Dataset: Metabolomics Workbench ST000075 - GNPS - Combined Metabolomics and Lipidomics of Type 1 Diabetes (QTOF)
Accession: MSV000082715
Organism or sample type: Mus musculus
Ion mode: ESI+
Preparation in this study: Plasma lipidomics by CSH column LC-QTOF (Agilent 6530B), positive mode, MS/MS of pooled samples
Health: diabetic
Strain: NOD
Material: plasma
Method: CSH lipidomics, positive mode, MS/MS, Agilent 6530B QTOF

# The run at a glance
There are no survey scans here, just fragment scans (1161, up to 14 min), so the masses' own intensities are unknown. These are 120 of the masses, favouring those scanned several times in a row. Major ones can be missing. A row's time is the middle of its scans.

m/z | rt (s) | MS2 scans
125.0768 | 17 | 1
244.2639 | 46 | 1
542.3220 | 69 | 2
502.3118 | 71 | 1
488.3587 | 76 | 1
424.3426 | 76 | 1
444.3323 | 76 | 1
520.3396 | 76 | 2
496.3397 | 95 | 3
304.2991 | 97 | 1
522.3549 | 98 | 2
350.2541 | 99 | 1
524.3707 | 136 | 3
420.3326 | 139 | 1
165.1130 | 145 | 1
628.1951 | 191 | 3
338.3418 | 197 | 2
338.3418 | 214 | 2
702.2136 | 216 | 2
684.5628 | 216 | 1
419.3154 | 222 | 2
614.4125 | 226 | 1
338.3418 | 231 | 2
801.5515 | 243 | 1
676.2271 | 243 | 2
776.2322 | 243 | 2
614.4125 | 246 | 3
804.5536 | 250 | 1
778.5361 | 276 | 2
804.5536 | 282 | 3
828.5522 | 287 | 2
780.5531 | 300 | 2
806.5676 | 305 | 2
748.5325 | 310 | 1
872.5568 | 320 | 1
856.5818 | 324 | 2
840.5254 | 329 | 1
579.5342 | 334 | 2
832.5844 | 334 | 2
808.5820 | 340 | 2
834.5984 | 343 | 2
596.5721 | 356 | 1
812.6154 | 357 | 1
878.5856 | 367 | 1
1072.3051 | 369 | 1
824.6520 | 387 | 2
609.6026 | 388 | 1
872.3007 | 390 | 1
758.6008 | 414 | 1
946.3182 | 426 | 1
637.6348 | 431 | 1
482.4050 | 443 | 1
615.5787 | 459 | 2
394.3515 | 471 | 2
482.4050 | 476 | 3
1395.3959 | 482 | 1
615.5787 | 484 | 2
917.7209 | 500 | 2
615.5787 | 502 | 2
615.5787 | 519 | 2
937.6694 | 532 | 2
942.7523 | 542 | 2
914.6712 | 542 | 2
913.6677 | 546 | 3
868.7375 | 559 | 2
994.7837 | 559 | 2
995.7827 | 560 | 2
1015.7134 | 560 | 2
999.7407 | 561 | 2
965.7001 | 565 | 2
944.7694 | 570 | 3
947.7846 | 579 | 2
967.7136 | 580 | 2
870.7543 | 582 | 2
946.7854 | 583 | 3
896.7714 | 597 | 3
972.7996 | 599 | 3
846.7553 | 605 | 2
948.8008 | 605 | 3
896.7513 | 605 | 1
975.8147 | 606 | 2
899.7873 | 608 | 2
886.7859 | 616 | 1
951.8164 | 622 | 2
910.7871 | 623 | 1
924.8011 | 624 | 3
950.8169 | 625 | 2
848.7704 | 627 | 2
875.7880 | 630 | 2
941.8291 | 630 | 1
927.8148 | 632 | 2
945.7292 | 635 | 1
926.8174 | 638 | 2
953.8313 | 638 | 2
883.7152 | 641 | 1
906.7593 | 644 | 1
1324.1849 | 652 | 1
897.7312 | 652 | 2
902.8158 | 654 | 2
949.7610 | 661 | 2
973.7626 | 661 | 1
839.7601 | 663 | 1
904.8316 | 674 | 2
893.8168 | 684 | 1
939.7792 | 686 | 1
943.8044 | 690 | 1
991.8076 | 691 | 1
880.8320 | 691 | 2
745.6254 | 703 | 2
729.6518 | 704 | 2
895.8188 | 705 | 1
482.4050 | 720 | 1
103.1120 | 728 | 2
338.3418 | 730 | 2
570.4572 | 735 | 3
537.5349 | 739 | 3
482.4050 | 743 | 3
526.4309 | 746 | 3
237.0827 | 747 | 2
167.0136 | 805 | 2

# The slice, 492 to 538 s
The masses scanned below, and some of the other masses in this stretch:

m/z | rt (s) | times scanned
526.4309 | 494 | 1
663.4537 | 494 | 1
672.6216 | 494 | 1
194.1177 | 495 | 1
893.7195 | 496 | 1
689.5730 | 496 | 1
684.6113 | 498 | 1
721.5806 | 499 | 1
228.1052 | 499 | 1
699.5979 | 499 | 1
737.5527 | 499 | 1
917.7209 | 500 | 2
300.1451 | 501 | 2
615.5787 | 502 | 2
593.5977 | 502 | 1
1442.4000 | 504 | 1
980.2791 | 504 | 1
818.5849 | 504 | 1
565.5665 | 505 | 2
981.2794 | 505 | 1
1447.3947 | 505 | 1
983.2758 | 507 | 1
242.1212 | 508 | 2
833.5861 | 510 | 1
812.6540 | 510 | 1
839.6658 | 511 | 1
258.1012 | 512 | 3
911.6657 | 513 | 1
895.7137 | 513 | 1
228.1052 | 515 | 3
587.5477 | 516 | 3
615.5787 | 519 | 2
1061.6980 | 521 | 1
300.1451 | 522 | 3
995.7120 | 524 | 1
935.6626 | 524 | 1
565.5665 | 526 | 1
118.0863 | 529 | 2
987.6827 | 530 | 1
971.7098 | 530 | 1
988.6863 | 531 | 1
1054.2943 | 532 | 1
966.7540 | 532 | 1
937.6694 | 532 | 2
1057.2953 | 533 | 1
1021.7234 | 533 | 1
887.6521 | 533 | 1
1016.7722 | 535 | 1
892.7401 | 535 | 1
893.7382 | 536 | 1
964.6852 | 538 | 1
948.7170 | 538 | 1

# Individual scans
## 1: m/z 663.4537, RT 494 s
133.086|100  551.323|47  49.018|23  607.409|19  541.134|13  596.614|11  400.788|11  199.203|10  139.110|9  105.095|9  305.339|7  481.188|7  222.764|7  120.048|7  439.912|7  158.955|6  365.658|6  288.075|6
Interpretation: Best ion formula, uncertain: C42H64O4P+.

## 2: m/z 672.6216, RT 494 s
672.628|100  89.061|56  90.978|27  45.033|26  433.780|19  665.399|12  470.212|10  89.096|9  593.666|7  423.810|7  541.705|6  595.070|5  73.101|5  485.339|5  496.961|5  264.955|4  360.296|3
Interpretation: Low-mass fragments fit 89.096 C5H13O+, 73.101 C5H13+, 45.033 C2H5O+.

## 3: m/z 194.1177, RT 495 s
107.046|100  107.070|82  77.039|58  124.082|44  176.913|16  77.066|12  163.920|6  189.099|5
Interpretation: Ion formula C11H16NO2+; adduct and structure open. Some main peaks are unassigned, so the spectrum may be mixed.

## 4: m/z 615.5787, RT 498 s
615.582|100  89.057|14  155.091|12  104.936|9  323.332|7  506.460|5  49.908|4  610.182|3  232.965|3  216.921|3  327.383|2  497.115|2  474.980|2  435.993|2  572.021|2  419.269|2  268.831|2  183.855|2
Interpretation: Best ion formula, uncertain: C38H76N2NaO2+. Another ion of the same compound would help confirm this.

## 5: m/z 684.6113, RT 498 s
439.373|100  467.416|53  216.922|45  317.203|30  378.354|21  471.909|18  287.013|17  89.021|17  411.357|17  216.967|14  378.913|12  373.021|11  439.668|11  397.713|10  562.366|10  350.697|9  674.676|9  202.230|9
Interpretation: Best ion formula, uncertain: C41H82NO6+. Some main peaks are unassigned, so the spectrum may be mixed.

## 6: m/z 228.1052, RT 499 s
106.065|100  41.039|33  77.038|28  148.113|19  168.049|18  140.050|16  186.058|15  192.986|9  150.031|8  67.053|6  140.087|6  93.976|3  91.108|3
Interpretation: C11H18NO2S+; most likely C11H17NO2S as [M+H]+. No structure assigned. (p = 0.74).
Peaks:
  186.058 = C8H12NO2S+ loss of C3H6
  148.113 = C10H14N+ loss of CH4O2S
  106.065 = C7H8N+
  77.038 = C6H5+
  41.039 = C3H5+

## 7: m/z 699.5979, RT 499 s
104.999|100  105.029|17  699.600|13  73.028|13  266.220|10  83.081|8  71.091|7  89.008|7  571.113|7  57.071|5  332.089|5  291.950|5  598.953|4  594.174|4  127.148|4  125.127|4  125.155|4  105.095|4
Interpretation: Low-mass fragments fit 73.028 C3H5O2+, 57.071 C4H9+.

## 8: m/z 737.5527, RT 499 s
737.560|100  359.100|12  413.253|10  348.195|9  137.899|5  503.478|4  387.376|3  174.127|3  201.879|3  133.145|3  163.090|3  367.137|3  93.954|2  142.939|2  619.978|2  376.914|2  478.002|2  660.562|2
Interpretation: Low-mass fragments fit 174.127 C12H16N+, 133.145 C5H17N4+.

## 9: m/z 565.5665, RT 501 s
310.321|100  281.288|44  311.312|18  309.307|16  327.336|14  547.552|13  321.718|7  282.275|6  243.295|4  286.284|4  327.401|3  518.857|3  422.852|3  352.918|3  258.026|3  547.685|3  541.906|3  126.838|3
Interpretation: Best ion formula, uncertain: C36H73N2O2+. A better scan would help confirm this.

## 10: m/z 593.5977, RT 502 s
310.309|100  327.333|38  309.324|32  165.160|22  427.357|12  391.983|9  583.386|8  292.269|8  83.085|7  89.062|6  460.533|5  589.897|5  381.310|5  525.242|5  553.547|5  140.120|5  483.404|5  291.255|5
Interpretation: Tentatively CCCCCCCCCCCCCCCCCC(=O)NCCNC(=O)CCCCCCCCCCCCCCCCC or a related isomer (C38H76N2O2, [M+H]+).

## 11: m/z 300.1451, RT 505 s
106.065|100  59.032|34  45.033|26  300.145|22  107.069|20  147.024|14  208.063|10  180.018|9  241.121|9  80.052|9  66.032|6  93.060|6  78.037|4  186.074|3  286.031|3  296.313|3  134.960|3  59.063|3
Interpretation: Low-mass fragments fit 106.065 C7H8N+, 45.033 C2H5O+.

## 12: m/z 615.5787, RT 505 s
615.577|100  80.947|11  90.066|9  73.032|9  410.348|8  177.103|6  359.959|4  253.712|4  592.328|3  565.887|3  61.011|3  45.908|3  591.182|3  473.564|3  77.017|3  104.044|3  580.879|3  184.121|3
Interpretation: Best ion formula, uncertain: C38H76N2NaO2+. Another ion of the same compound would help confirm this.

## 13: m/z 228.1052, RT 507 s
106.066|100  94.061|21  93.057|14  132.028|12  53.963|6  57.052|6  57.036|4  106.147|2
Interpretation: Ion formula C11H18NO2S+; adduct and structure open. A better scan would help confirm this.

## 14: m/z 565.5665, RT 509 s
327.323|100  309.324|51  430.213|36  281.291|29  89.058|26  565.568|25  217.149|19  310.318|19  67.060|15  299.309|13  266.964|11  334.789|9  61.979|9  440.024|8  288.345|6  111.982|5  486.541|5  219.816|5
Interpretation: Best ion formula, uncertain: C36H73N2O2+. A better scan would help confirm this.

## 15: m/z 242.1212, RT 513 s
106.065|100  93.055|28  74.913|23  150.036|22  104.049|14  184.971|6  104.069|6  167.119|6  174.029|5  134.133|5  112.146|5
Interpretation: Formula candidates: C12H20NO2S+ 0.09. Low-mass fragments fit 106.065 C7H8N+.

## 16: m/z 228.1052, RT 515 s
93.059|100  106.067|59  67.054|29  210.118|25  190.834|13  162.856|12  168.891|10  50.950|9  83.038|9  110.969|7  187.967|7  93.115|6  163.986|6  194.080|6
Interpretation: Best ion formula, uncertain: C11H18NO2S+. A better scan would help confirm this. Some main peaks are unassigned, so the spectrum may be mixed.

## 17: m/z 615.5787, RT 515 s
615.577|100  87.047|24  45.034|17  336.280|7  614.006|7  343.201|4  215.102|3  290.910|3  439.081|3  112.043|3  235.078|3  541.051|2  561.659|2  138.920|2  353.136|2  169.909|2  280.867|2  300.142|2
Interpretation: Best ion formula, uncertain: C38H76N2NaO2+. Another ion of the same compound would help confirm this.

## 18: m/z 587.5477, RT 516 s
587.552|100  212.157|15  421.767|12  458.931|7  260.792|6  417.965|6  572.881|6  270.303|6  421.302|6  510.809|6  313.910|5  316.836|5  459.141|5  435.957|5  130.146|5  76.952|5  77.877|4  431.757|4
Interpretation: Reads as inorganic or metal-containing ion. (p = 0.65)

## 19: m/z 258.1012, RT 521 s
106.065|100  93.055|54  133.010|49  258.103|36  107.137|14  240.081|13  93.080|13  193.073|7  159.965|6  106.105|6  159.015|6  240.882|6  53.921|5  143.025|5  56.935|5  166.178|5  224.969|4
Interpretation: Low-mass fragments fit 106.065 C7H8N+, 93.055 C3H9O3+.

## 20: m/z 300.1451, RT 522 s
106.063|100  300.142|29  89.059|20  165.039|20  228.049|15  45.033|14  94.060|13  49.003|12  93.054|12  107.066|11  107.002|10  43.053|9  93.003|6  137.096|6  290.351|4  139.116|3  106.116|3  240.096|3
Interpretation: Formula candidates: C14H22NO6+ 0.15. Low-mass fragments fit 137.096 C9H13O+, 45.033 C2H5O+, 43.053 C3H7+.

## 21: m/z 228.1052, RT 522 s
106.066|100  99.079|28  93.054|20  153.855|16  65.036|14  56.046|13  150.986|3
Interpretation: Best ion formula, uncertain: C11H18NO2S+. A better scan would help confirm this.

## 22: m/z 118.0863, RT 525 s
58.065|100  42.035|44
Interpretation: Ion formula C5H12NO2+; adduct and structure open. (p = 0.99).
Peaks:
  58.065 = C3H8N+ loss of C2H4O2

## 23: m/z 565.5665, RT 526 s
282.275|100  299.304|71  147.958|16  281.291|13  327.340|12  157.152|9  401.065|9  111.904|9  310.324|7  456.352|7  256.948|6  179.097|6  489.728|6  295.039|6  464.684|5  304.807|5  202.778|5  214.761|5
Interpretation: Best ion formula, uncertain: C36H73N2O2+. Some main peaks are unassigned, so the spectrum may be mixed.

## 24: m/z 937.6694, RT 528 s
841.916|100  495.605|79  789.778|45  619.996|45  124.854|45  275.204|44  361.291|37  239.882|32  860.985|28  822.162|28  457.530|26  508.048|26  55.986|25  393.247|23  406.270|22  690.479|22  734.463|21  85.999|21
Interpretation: Best ion formula, uncertain: C59H94KO6+. Another ion of the same compound would help confirm this. Some main peaks are unassigned, so the spectrum may be mixed.

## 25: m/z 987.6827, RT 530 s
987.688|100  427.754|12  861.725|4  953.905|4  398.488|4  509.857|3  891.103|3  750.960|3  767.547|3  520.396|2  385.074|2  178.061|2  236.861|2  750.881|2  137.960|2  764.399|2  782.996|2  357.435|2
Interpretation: Best ion formula, uncertain: C63H96KO6+. Another ion of the same compound would help confirm this.

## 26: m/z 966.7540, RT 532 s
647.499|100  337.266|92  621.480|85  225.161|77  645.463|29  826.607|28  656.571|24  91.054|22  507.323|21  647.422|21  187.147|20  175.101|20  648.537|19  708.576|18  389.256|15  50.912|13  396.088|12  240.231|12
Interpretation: Best ion formula, uncertain: C63H100NO6+.

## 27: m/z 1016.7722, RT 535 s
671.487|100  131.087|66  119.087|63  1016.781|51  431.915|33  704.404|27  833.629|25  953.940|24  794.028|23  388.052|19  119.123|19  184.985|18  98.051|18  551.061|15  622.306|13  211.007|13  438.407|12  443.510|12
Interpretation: Unknown.

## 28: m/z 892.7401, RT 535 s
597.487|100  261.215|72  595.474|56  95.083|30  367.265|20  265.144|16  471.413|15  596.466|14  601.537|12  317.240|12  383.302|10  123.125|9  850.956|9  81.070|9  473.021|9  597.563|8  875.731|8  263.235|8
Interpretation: triacylglycerol; TG 54:8; C57H94O6; [M+NH4]+.
Peaks:
  601.537 = C36H73O6+
  597.487 = C39H65O4+
  596.466 = C38H62NO4+
  595.474 = C39H63O4+
  265.144 = C15H21O4+
  81.070 = C6H9+

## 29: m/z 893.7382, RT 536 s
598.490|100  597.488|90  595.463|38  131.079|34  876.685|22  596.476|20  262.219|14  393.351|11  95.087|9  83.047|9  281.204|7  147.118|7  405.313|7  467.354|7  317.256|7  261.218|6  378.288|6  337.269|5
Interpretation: Best ion formula, uncertain: C57H98NO6+. The selected precursor is its M+1 isotope peak.

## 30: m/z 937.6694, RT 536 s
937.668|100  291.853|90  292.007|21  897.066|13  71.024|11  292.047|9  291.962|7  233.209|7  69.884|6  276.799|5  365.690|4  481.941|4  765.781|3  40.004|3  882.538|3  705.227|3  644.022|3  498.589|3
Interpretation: Best ion formula, uncertain: C59H94KO6+. Another ion of the same compound would help confirm this. Some main peaks are unassigned, so the spectrum may be mixed.

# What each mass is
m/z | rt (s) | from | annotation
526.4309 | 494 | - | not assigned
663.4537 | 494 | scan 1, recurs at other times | tentatively C42H64O4P+ (perhaps background, or a peak's tail)
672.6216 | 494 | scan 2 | not assigned
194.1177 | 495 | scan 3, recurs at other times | probably C11H16NO2+ (the spectrum may be mixed) (perhaps background, or a peak's tail)
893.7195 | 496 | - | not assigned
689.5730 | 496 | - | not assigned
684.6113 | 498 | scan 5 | tentatively C41H82NO6+ (the spectrum may be mixed)
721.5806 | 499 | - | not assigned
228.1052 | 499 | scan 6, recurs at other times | probably C11H17NO2S [M+H]+ (perhaps background, or a peak's tail)
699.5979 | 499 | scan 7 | not assigned
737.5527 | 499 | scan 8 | not assigned
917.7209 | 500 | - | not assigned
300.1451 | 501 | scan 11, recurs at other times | not assigned (perhaps background, or a peak's tail)
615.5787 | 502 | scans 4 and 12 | tentatively C38H76N2NaO2+
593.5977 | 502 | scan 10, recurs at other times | tentatively CCCCCCCCCCCCCCCCCC(=O)NCCNC(=O)CCCCCCCCCCCCCCCCC or an isomer, C38H76N2O2 [M+H]+, usually a lab contaminant (perhaps background, or a peak's tail)
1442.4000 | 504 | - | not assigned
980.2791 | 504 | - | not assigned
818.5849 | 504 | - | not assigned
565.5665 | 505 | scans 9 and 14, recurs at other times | tentatively C36H73N2O2+ (perhaps background, or a peak's tail)
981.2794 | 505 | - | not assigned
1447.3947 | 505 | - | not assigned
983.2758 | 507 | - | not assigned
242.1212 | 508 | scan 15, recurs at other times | not assigned (perhaps background, or a peak's tail)
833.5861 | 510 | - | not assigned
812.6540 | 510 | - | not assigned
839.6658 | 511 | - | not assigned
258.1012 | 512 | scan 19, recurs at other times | not assigned (perhaps background, or a peak's tail)
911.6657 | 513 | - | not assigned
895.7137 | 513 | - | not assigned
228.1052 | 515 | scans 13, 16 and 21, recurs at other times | probably C11H18NO2S+ (perhaps background, or a peak's tail)
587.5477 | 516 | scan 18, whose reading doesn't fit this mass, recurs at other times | not assigned (perhaps background, or a peak's tail)
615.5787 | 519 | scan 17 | tentatively C38H76N2NaO2+
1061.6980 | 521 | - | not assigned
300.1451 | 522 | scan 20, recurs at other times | not assigned (perhaps background, or a peak's tail)
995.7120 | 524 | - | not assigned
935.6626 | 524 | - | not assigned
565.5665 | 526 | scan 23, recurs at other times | tentatively C36H73N2O2+ (the spectrum may be mixed) (perhaps background, or a peak's tail)
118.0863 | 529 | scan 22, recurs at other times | C5H12NO2+ (perhaps background, or a peak's tail)
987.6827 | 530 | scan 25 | tentatively C63H96KO6+
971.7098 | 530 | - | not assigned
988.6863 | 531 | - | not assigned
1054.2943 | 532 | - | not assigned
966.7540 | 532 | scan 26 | tentatively C63H100NO6+
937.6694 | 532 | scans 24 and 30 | tentatively C59H94KO6+ (the spectrum may be mixed)
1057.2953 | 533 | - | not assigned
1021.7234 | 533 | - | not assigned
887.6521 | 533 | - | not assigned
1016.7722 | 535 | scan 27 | not assigned
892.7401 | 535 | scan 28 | TG 54:8, C57H94O6 [M+NH4]+
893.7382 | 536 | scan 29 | perhaps an isotope peak of C57H98NO6+
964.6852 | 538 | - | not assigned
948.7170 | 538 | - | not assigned